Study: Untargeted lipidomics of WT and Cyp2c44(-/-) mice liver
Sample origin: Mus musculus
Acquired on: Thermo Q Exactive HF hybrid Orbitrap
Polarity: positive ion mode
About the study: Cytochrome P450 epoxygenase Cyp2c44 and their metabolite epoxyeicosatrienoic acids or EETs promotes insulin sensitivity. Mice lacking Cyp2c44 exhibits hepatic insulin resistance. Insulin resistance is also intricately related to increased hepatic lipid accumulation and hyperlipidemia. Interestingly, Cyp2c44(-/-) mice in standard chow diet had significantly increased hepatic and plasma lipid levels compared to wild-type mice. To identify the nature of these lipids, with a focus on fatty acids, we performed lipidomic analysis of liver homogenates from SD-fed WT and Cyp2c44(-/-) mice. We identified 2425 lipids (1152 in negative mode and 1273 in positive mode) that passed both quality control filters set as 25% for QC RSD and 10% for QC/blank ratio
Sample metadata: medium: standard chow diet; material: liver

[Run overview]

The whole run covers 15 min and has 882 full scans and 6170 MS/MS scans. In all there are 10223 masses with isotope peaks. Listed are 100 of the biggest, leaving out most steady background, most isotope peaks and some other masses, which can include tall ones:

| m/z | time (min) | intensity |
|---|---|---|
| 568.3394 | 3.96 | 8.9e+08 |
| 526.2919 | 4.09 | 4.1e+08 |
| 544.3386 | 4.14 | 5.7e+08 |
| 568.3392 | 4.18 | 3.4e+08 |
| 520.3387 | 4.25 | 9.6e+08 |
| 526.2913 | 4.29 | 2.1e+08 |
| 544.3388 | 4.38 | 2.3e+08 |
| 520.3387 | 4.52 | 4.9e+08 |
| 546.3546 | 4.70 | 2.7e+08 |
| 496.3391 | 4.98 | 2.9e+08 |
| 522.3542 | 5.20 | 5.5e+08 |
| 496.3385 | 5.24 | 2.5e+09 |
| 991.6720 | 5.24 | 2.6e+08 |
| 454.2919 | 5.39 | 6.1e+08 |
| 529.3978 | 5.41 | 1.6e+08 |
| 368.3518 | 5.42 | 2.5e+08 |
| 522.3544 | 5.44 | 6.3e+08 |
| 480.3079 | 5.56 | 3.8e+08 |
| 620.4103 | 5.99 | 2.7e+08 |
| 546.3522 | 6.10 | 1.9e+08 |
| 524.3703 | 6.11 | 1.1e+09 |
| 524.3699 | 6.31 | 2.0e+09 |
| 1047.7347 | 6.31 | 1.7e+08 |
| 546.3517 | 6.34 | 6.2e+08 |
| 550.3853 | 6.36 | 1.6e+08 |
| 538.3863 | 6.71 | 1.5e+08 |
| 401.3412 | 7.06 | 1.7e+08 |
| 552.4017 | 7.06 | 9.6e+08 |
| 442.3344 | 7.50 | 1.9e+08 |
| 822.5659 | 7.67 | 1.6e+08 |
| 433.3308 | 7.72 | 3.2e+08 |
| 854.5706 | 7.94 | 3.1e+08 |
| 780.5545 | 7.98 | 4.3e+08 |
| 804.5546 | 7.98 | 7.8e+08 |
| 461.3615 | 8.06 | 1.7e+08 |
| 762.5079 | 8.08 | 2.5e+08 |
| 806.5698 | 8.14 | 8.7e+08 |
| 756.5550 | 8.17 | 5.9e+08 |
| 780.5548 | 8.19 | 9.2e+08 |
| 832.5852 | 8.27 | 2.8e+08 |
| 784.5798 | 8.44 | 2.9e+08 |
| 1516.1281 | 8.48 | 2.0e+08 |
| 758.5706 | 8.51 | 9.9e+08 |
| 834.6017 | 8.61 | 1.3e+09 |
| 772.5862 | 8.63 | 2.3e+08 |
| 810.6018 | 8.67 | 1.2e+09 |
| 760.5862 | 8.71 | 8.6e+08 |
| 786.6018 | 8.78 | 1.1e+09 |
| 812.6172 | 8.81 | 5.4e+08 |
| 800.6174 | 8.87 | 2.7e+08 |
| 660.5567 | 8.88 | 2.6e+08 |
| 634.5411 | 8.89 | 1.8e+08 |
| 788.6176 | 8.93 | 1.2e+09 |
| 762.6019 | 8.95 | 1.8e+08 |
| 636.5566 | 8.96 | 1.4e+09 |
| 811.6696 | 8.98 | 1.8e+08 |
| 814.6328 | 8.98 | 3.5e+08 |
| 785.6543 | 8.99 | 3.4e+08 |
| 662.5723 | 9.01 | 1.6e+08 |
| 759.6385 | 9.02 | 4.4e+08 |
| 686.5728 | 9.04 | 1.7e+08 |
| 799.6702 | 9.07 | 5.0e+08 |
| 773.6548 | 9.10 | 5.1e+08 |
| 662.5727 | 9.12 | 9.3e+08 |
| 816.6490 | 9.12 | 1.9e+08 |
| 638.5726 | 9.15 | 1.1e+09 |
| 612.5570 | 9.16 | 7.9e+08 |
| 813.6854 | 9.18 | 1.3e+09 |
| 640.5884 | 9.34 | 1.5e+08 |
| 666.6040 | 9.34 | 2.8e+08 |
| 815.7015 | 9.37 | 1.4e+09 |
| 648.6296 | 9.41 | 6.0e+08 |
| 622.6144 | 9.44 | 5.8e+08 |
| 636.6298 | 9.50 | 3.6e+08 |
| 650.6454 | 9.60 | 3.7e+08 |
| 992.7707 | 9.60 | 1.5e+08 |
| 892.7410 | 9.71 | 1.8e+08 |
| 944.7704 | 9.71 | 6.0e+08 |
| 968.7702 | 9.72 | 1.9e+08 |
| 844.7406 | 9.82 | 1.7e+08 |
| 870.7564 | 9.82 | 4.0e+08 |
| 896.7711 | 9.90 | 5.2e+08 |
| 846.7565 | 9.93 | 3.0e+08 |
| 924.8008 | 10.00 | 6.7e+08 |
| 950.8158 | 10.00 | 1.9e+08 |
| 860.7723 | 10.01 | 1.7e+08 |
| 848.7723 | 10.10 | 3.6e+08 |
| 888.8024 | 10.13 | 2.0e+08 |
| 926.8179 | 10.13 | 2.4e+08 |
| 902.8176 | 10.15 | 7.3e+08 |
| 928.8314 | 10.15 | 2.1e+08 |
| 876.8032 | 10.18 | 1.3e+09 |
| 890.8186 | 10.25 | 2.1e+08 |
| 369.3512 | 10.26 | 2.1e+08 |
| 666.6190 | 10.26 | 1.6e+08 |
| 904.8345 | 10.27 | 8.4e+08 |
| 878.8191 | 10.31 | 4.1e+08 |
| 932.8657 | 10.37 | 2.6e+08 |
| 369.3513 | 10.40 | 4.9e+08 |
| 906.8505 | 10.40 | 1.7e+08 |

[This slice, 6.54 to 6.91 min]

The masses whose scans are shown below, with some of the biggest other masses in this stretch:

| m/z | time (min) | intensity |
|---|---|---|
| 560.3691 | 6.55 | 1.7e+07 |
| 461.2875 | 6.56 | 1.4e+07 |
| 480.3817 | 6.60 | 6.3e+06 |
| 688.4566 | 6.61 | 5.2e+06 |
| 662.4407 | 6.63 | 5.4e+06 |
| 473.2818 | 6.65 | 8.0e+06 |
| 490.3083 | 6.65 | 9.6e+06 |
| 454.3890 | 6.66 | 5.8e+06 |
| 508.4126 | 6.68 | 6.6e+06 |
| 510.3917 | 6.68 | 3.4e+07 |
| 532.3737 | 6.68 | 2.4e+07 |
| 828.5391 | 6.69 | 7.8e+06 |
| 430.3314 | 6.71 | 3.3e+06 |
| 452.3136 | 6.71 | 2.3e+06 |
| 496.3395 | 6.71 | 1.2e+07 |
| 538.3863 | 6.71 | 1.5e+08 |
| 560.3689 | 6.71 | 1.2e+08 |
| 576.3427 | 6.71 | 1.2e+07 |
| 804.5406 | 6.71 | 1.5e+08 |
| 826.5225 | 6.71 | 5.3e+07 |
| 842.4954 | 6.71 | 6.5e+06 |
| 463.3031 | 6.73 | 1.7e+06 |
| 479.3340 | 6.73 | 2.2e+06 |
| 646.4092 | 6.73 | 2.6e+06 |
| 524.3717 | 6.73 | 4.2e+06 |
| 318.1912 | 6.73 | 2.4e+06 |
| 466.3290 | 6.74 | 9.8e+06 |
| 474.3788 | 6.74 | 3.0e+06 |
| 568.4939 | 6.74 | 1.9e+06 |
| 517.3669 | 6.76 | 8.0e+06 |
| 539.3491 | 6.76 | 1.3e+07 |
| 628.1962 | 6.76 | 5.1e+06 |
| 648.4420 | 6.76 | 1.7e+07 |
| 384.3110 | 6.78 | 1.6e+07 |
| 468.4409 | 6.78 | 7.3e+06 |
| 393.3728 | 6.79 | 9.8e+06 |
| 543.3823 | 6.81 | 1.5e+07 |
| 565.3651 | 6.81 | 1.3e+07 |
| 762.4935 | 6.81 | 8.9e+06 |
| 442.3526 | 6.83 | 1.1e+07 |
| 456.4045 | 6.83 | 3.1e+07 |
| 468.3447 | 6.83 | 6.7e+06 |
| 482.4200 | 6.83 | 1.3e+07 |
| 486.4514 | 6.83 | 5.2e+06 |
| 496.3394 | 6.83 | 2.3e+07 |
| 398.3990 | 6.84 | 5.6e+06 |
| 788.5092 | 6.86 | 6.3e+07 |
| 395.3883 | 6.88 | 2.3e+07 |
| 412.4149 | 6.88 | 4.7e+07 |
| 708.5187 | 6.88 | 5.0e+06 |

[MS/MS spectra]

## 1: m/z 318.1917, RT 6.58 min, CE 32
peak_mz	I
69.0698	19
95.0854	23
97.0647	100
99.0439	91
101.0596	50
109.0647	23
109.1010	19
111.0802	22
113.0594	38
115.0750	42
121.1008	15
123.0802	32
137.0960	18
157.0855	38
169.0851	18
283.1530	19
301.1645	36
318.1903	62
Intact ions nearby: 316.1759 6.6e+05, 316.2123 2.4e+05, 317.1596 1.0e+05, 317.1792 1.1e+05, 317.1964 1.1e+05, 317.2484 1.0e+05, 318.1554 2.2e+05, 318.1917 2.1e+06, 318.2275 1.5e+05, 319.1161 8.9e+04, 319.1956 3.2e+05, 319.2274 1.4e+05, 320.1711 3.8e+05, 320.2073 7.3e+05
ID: The ion is C15H28NO6+.
Peak assignments: 69.0698 C5H9+; 95.0854 C7H11+; 97.0647 C6H9O+; 99.0439 C5H7O2+; 101.0596 C5H9O2+; 109.0647 C7H9O+; 109.1010 C8H13+; 111.0802 C7H11O+; 113.0594 C6H9O2+; 115.0750 C6H11O2+; 137.0960 C9H13O+; 157.0855 C8H13O3+; 169.0851 C9H13O3+; 283.1530 C15H23O5+; 301.1645 C15H25O6+; 318.1903 C15H28NO6+ (precursor)

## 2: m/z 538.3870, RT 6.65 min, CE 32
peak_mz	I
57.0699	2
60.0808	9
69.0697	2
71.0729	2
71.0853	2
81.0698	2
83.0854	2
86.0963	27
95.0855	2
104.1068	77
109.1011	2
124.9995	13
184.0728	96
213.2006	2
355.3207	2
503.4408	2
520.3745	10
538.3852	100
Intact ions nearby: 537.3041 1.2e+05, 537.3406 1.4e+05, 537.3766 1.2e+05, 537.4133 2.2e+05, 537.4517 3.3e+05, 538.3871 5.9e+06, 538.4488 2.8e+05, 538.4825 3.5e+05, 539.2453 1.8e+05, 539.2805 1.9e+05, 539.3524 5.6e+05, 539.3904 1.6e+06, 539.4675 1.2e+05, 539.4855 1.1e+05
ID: Level 3: LPC 19:0 | C27H56NO7P | [M+H]+.
Peak assignments: 60.0808 C3H10N+; 86.0963 C5H12N+; 104.1068 C5H14NO+; 124.9995 C2H6O4P+; 184.0728 C5H15NO4P+; 520.3745 C27H55NO6P+; 538.3852 C27H57NO7P+ (precursor)

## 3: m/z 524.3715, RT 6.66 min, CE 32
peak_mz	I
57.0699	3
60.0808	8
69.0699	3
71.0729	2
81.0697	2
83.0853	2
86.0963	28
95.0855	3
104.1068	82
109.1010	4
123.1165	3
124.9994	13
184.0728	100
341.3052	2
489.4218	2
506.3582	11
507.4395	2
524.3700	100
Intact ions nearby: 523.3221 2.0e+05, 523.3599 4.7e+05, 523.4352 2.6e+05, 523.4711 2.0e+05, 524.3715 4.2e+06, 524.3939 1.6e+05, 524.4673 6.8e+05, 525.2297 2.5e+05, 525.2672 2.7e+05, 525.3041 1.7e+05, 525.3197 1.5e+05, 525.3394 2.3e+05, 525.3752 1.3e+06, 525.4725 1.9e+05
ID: Fragments are those of a lysophosphatidylcholine. Mass fits LPC 18:0, C26H54NO7P, as [M+H]+.
Peak assignments: 60.0808 C3H10N+; 86.0963 C5H12N+; 104.1068 C5H14NO+; 124.9994 C2H6O4P+; 184.0728 C5H15NO4P+; 506.3582 C26H53NO6P+; 524.3700 C26H55NO7P+ (precursor)

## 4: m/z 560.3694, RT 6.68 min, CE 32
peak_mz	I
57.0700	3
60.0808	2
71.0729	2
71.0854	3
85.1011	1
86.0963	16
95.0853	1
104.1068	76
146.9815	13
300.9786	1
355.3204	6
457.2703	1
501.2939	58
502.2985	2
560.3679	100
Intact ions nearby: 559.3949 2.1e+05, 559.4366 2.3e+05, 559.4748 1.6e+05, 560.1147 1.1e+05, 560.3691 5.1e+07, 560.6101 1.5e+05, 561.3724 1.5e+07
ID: Comes out with scan 2, and together they fit one molecule, C27H56NO7P, as [M+H]+ there and [M+Na]+ here. A weak lead: LPC 19:0, C27H56NO7P, [M+Na]+.
Peak assignments: 86.0963 C5H12N+; 104.1068 C5H14NO+; 146.9815 C2H5NaO4P+; 355.3204 C22H43O3+; 501.2939 C24H47NaO7P+; 560.3679 C27H56NNaO7P+ (precursor)

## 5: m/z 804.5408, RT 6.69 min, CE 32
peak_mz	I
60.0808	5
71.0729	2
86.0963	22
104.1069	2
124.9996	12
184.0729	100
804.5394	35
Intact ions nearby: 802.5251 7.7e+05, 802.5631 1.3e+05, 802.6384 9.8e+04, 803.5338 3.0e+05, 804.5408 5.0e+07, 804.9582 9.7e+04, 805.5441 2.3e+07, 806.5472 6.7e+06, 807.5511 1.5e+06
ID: The ion is C42H79NO11P+. Likely class: Glycerophospholipids. Another ion of the same compound would help confirm this.
Peak assignments: 60.0808 C3H10N+; 86.0963 C5H12N+; 124.9996 C2H6O4P+; 184.0729 C5H15NO4P+; 804.5394 C42H79NO11P+ (precursor)

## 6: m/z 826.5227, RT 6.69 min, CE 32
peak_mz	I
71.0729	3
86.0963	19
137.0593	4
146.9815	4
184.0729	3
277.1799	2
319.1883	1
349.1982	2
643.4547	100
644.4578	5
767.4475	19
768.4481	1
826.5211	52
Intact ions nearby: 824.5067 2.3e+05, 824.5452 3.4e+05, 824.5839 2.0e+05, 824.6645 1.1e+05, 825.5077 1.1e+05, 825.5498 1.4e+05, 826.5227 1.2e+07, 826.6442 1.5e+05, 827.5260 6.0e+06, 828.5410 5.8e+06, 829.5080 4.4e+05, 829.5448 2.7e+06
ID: Comes out with scan 5, and together they fit one molecule, C42H78NO11P, as [M+H]+ there and [M+Na]+ here. So this ion is probably C42H78NNaO11P+.
Peak assignments: 86.0963 C5H12N+; 767.4475 C39H69NaO11P+; 826.5211 C42H78NNaO11P+ (precursor)
Chance of each structure for C42H78NO11P [M+Na]+: CCCCCCCCCCCCCCCC(=O)OCC(COP(=O)([O-])OCC[N+](C)(C)C)OC(=O)CC=CCC1C(O)CC(O)C1C=CC(O)CCCCC, p=15%; CCCCCCCCCCCCCCCC(=O)OC(COC(=O)CC=CCC1C(O)CC(O)C1C=CC(O)CCCCC)COP(=O)([O-])OCC[N+](C)(C)C, p=5%; other, p=80%

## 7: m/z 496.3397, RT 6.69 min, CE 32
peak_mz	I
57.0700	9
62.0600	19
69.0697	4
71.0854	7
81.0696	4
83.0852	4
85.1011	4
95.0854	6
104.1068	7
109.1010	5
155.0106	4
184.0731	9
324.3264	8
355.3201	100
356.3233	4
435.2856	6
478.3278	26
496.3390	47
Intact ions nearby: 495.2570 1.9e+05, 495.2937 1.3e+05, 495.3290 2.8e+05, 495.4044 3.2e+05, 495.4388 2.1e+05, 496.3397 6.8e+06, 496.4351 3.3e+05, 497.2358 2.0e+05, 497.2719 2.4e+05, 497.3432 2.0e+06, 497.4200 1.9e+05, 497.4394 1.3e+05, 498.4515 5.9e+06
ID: The ion is C24H51NO7P+. Likely class: Glycerophospholipids.
Peak assignments: 57.0700 C4H9+; 62.0600 C2H8NO+; 71.0854 C5H11+; 81.0696 C6H9+; 85.1011 C6H13+; 95.0854 C7H11+; 104.1068 C5H14NO+; 109.1010 C8H13+; 184.0731 C5H15NO4P+; 324.3264 C21H42NO+; 355.3201 C22H43O3+; 435.2856 C22H44O6P+; 478.3278 C24H49NO6P+; 496.3390 C24H51NO7P+ (precursor)

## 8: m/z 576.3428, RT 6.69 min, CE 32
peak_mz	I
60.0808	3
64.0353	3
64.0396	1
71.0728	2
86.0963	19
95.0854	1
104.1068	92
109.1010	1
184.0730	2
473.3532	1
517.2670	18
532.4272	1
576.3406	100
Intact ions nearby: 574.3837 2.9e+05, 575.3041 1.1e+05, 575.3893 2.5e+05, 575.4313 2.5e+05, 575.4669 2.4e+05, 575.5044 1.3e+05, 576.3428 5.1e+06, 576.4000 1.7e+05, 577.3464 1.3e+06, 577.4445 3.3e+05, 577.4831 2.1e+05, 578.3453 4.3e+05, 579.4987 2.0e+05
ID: Elutes with scan 2, and the two masses fit one molecule, C27H56NO7P, as [M+H]+ there and [M+K]+ here. Probably LPC 19:0, C27H56NO7P, as [M+K]+. Another ion of the same compound would help confirm this.
Peak assignments: 86.0963 C5H12N+; 104.1068 C5H14NO+; 517.2670 C24H47KO7P+; 576.3406 C27H56KNO7P+ (precursor)

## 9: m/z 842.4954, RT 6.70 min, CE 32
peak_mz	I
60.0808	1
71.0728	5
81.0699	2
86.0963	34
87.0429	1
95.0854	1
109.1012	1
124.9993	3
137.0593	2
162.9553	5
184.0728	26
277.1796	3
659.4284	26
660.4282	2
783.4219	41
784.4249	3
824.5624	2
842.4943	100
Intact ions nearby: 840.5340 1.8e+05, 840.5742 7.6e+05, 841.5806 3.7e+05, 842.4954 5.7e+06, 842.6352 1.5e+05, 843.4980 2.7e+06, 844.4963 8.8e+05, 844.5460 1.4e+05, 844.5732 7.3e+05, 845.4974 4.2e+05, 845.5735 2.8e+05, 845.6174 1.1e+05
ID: Appears at about the same time as scan 6, and the two masses fit one molecule, C42H78NO11P, as [M+Na]+ there and [M+K]+ here. From this scan alone: Neutral losses: C3H9N to 783.4219. By mass alone: 86.0963 C5H12N+. No confident formula. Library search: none.

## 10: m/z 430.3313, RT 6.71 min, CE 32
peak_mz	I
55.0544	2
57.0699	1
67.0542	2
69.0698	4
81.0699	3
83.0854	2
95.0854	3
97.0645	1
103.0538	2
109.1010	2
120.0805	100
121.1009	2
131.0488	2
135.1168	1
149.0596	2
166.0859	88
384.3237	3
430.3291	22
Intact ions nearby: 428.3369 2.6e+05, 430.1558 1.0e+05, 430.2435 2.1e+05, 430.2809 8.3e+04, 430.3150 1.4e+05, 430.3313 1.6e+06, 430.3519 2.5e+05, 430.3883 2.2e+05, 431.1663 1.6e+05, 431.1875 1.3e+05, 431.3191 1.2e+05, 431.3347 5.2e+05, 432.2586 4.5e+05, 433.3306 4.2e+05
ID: Ion C27H44NO3+, likely [M+H]+ of C27H43NO3; structure open. Likely class: Carboxylic acids and derivatives.
Peak assignments: 120.0805 C8H10N+; 166.0859 C9H12NO2+; 430.3291 C27H44NO3+ (precursor)

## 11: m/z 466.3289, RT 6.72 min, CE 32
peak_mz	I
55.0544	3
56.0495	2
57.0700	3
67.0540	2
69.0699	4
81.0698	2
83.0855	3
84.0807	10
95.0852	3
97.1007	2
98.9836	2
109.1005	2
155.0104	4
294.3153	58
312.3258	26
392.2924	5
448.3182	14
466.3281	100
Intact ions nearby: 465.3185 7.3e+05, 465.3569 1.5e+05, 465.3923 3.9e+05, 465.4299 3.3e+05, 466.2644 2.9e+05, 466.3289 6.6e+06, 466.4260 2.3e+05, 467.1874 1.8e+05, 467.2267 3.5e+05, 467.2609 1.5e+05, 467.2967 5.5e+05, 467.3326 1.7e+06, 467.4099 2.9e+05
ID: Ion C23H49NO6P+, likely [M+H]+ of C23H48NO6P; structure open.
Peak assignments: 55.0544 C4H7+; 57.0700 C4H9+; 69.0699 C5H9+; 81.0698 C6H9+; 83.0855 C6H11+; 84.0807 C5H10N+; 95.0852 C7H11+; 155.0104 C3H8O5P+; 294.3153 C20H40N+; 312.3258 C20H42NO+; 392.2924 C20H43NO4P+; 448.3182 C23H47NO5P+; 466.3281 C23H49NO6P+ (precursor)

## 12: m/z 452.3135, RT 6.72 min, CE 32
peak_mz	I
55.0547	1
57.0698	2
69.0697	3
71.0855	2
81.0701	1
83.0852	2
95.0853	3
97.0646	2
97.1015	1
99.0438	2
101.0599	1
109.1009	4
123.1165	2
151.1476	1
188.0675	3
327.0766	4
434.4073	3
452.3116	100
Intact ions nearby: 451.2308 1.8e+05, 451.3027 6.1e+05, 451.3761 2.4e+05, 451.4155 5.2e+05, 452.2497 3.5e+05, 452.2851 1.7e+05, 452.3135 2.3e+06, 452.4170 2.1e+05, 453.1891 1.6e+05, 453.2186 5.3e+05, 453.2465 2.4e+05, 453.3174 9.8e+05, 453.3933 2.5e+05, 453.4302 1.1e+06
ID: Comes out with scan 10, and the two masses fit one molecule, C27H43NO3, as [M+H]+ there and [M+Na]+ here. So this ion is probably C27H43NNaO3+.
Peak assignments: 55.0547 C4H7+; 57.0698 C4H9+; 69.0697 C5H9+; 71.0855 C5H11+; 81.0701 C6H9+; 83.0852 C6H11+; 95.0853 C7H11+; 97.0646 C6H9O+; 97.1015 C7H13+; 99.0438 C5H7O2+; 101.0599 C5H9O2+; 109.1009 C8H13+; 151.1476 C11H19+; 188.0675 C9H11NNaO2+; 452.3116 C27H43NNaO3+ (precursor)

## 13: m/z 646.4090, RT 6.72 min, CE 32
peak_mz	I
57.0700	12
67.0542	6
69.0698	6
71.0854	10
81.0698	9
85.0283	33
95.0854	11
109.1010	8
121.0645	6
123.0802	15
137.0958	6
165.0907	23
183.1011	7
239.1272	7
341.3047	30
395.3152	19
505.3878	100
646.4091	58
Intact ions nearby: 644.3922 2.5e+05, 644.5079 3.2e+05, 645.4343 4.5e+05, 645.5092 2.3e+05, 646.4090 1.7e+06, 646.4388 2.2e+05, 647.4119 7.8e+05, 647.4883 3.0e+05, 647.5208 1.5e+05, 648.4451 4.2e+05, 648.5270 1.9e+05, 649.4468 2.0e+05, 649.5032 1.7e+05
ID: Ion formula probably C33H61NO9P+.
Peak assignments: 57.0700 C4H9+; 67.0542 C5H7+; 69.0698 C5H9+; 71.0854 C5H11+; 81.0698 C6H9+; 85.0283 C4H5O2+; 95.0854 C7H11+; 109.1010 C8H13+; 121.0645 C8H9O+; 137.0958 C9H13O+; 165.0907 C10H13O2+; 183.1011 C10H15O3+; 239.1272 C13H19O4+; 341.3047 C21H41O3+; 395.3152 C24H43O4+; 505.3878 C31H53O5+; 646.4091 C33H61NO9P+ (precursor)

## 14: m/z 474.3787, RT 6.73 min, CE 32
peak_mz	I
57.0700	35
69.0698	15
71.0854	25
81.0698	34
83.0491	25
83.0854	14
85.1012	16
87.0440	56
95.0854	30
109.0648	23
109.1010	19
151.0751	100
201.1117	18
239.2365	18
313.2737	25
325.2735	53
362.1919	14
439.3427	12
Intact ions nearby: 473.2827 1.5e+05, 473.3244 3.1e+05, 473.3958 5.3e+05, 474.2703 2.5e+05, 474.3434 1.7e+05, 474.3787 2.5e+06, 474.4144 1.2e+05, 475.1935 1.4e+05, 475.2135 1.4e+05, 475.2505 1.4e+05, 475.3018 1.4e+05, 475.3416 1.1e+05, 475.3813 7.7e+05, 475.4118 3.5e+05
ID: Ion C26H52NO6+, likely [M+NH4]+ of C26H48O6; structure open.
Peak assignments: 57.0700 C4H9+; 69.0698 C5H9+; 71.0854 C5H11+; 81.0698 C6H9+; 83.0491 C5H7O+; 83.0854 C6H11+; 85.1012 C6H13+; 87.0440 C4H7O2+; 95.0854 C7H11+; 109.0648 C7H9O+; 109.1010 C8H13+; 151.0751 C9H11O2+; 201.1117 C10H17O4+; 239.2365 C16H31O+; 313.2737 C19H37O3+; 325.2735 C20H37O3+; 439.3427 C26H47O5+

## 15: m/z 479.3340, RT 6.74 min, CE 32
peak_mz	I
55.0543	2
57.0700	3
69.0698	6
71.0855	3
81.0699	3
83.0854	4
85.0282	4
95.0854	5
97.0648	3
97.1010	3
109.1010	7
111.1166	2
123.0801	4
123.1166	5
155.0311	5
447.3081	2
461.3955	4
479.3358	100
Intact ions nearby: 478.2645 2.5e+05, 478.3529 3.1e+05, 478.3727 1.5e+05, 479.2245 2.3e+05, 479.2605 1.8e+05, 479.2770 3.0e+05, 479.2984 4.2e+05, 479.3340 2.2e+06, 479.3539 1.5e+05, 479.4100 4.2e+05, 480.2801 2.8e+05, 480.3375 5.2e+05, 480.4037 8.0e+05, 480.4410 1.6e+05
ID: Elutes with scan 14, and the two masses fit one molecule, C26H48O6, as [M+NH4]+ there and [M+Na]+ here. So this ion is probably C26H48NaO6+.
Peak assignments: 55.0543 C4H7+; 57.0700 C4H9+; 69.0698 C5H9+; 71.0855 C5H11+; 81.0699 C6H9+; 83.0854 C6H11+; 85.0282 C4H5O2+; 95.0854 C7H11+; 97.0648 C6H9O+; 97.1010 C7H13+; 109.1010 C8H13+; 111.1166 C8H15+; 155.0311 C5H8NaO4+; 447.3081 C25H44NaO5+; 479.3358 C26H48NaO6+ (precursor)

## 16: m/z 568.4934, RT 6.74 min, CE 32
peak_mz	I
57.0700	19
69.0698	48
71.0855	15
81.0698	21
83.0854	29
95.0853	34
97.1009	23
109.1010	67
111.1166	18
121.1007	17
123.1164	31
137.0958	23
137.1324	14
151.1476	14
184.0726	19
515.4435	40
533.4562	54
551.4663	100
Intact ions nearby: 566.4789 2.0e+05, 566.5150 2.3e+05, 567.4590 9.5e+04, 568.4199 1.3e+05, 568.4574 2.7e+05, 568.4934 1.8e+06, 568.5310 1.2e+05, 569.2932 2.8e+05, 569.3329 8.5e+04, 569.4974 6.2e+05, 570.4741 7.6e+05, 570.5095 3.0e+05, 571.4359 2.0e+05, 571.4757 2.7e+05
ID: The ion is C34H66NO5+.
Peak assignments: 57.0700 C4H9+; 69.0698 C5H9+; 71.0855 C5H11+; 81.0698 C6H9+; 83.0854 C6H11+; 95.0853 C7H11+; 97.1009 C7H13+; 109.1010 C8H13+; 111.1166 C8H15+; 137.0958 C9H13O+; 137.1324 C10H17+; 151.1476 C11H19+; 515.4435 C34H59O3+; 533.4562 C34H61O4+; 551.4663 C34H63O5+

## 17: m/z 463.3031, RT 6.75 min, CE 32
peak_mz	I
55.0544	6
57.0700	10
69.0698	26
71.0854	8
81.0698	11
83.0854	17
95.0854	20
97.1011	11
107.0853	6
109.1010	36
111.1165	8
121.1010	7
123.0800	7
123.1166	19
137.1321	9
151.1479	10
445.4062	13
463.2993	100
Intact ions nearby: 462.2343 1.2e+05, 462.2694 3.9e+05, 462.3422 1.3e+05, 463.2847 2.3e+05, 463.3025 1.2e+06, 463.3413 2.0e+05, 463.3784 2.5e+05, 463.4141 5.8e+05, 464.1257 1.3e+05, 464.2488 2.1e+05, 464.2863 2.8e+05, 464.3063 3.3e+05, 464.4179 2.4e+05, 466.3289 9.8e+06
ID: Ion formula probably C25H44NaO6+. Another ion of the same compound would help confirm this. The spectrum may be mixed.
Peak assignments: 55.0544 C4H7+; 57.0700 C4H9+; 69.0698 C5H9+; 71.0854 C5H11+; 81.0698 C6H9+; 83.0854 C6H11+; 95.0854 C7H11+; 97.1011 C7H13+; 107.0853 C8H11+; 109.1010 C8H13+; 111.1165 C8H15+; 137.1321 C10H17+; 151.1479 C11H19+; 463.2993 C25H44NaO6+ (precursor)

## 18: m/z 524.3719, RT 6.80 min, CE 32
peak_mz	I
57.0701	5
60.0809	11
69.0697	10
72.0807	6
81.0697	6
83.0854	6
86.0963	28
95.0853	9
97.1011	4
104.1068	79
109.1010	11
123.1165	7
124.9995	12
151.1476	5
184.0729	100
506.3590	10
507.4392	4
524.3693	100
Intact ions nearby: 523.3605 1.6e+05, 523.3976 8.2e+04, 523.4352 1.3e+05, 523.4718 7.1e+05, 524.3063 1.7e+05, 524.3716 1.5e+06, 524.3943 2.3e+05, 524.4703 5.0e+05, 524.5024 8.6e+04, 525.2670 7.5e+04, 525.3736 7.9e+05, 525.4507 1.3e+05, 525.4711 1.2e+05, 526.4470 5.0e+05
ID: Level 3: LPC 18:0 | C26H54NO7P | [M+H]+.
Peak assignments: 57.0701 C4H9+; 60.0809 C3H10N+; 69.0697 C5H9+; 72.0807 C4H10N+; 81.0697 C6H9+; 83.0854 C6H11+; 86.0963 C5H12N+; 95.0853 C7H11+; 97.1011 C7H13+; 104.1068 C5H14NO+; 109.1010 C8H13+; 124.9995 C2H6O4P+; 151.1476 C11H19+; 184.0729 C5H15NO4P+; 506.3590 C26H53NO6P+; 524.3693 C26H55NO7P+ (precursor)

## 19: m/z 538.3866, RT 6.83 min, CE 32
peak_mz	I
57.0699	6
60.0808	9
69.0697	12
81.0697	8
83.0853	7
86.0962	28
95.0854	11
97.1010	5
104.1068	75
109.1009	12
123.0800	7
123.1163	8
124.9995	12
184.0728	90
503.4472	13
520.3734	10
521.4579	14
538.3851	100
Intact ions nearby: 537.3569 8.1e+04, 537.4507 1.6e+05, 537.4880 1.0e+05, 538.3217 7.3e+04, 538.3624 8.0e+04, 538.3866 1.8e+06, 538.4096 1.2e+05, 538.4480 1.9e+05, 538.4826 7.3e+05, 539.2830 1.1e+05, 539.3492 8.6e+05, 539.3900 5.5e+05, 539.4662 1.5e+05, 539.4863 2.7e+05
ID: Lipid: LPC 19:0 (C27H56NO7P, [M+H]+).
Peak assignments: 57.0699 C4H9+; 60.0808 C3H10N+; 69.0697 C5H9+; 81.0697 C6H9+; 83.0853 C6H11+; 86.0962 C5H12N+; 95.0854 C7H11+; 97.1010 C7H13+; 104.1068 C5H14NO+; 109.1009 C8H13+; 124.9995 C2H6O4P+; 184.0728 C5H15NO4P+; 520.3734 C27H55NO6P+; 538.3851 C27H57NO7P+ (precursor)

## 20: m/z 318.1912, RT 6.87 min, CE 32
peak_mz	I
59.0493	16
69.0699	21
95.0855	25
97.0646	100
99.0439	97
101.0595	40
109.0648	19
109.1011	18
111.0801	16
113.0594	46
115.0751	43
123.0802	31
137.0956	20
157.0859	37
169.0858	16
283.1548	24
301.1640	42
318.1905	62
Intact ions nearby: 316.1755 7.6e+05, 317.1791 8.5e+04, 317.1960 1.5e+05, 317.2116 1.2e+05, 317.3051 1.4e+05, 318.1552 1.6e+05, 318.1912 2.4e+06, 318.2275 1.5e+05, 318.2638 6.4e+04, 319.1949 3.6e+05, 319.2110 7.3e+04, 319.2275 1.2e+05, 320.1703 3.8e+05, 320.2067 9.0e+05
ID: Ion C15H28NO6+, likely [M+NH4]+ of C15H24O6; structure open.
Peak assignments: 59.0493 C3H7O+; 69.0699 C5H9+; 95.0855 C7H11+; 97.0646 C6H9O+; 99.0439 C5H7O2+; 101.0595 C5H9O2+; 109.0648 C7H9O+; 109.1011 C8H13+; 111.0801 C7H11O+; 113.0594 C6H9O2+; 115.0751 C6H11O2+; 137.0956 C9H13O+; 157.0859 C8H13O3+; 169.0858 C9H13O3+; 283.1548 C15H23O5+; 301.1640 C15H25O6+; 318.1905 C15H28NO6+ (precursor)

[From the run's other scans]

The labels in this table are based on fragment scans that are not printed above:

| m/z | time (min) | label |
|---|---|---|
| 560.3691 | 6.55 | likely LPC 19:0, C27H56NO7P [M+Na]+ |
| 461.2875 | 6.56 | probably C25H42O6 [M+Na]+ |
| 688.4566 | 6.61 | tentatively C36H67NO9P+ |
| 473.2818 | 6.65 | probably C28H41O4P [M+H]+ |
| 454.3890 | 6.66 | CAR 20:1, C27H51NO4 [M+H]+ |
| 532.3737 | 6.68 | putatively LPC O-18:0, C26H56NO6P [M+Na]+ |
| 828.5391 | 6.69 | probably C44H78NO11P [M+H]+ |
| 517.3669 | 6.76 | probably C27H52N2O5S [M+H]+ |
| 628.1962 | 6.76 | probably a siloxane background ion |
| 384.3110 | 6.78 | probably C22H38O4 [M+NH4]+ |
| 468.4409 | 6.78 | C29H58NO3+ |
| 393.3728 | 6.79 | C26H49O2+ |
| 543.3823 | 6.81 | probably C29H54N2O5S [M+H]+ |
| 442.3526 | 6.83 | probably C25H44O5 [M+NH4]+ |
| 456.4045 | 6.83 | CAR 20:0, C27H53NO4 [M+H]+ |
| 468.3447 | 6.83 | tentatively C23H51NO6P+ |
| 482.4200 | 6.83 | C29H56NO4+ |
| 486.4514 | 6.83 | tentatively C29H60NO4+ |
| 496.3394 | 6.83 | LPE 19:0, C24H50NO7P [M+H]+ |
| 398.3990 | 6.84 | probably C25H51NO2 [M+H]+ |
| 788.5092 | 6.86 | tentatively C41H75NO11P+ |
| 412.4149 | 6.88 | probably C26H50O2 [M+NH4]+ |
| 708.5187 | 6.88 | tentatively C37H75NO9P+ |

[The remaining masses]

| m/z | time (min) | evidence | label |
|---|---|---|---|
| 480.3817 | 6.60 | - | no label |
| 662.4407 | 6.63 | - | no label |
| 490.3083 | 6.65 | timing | probably [M+NH4]+ of the molecule that gives 473.2818 (C28H41O4P) |
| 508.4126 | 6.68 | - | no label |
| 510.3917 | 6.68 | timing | probably [M+H]+ of the molecule that gives 532.3737 (putatively LPC O-18:0) |
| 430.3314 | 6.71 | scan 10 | probably C27H43NO3 [M+H]+ |
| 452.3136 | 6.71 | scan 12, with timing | probably [M+Na]+ of the molecule that gives 430.3314 (C27H43NO3) |
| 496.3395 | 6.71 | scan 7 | C24H51NO7P+ |
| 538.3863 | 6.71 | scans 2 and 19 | LPC 19:0, C27H56NO7P [M+H]+ |
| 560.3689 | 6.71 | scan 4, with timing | probably [M+Na]+ of the molecule that gives 538.3863 (LPC 19:0) |
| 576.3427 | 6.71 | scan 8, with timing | probably [M+K]+ of the molecule that gives 538.3863 (LPC 19:0) |
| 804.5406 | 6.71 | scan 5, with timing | probably [M+H]+ of the molecule that gives 826.5225 (C42H78NO11P) |
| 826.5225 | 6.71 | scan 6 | probably C42H78NO11P [M+Na]+ |
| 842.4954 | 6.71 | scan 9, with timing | probably [M+K]+ of the molecule that gives 826.5225 (C42H78NO11P) |
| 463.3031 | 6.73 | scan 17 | tentatively C25H44NaO6+ (the spectrum may be mixed) |
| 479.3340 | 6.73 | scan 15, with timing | probably [M+Na]+ of the molecule that gives 474.3788 (C26H48O6) |
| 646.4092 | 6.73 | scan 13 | tentatively C33H61NO9P+ |
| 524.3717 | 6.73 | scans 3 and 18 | LPC 18:0, C26H54NO7P [M+H]+ |
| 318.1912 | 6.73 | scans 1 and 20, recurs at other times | probably C15H24O6 [M+NH4]+ (perhaps background, or a peak's tail) |
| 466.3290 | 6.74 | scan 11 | probably C23H48NO6P [M+H]+ |
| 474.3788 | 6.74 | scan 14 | probably C26H48O6 [M+NH4]+ |
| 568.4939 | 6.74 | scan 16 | C34H66NO5+ |
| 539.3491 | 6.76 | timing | probably [M+Na]+ of the molecule that gives 517.3669 (C27H52N2O5S) |
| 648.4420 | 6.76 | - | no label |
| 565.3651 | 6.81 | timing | probably [M+Na]+ of the molecule that gives 543.3823 (C29H54N2O5S) |
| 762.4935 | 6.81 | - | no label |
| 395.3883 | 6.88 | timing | probably [M+H]+ of the molecule that gives 412.4149 (C26H50O2) |

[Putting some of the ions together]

- At 6.65 min, 2 masses probably come from one molecule, C28H41O4P: 473.2818 [M+H]+ and 490.3083 [M+NH4]+.
- At 6.68 min, 2 masses probably come from one molecule, putatively LPC O-18:0 (C26H56NO6P): 532.3737 [M+Na]+ and 510.3917 [M+H]+.
- At 6.71 min, 3 masses probably come from one molecule, LPC 19:0 (C27H56NO7P): 538.3863 [M+H]+, 560.3689 [M+Na]+ and 576.3427 [M+K]+.
- At 6.71 min, 3 masses probably come from one molecule, C42H78NO11P: 826.5225 [M+Na]+, 804.5406 [M+H]+ and 842.4954 [M+K]+.
- At 6.71 min, 2 masses probably come from one molecule, C27H43NO3: 430.3314 [M+H]+ and 452.3136 [M+Na]+.
- At 6.74 min, 2 masses probably come from one molecule, C26H48O6: 474.3788 [M+NH4]+ and 479.3340 [M+Na]+.
- At 6.76 min, 2 masses probably come from one molecule, C27H52N2O5S: 517.3669 [M+H]+ and 539.3491 [M+Na]+.
- At 6.81 min, 2 masses probably come from one molecule, C29H54N2O5S: 543.3823 [M+H]+ and 565.3651 [M+Na]+.
- At 6.88 min, 2 masses probably come from one molecule, C26H50O2: 412.4149 [M+NH4]+ and 395.3883 [M+H]+.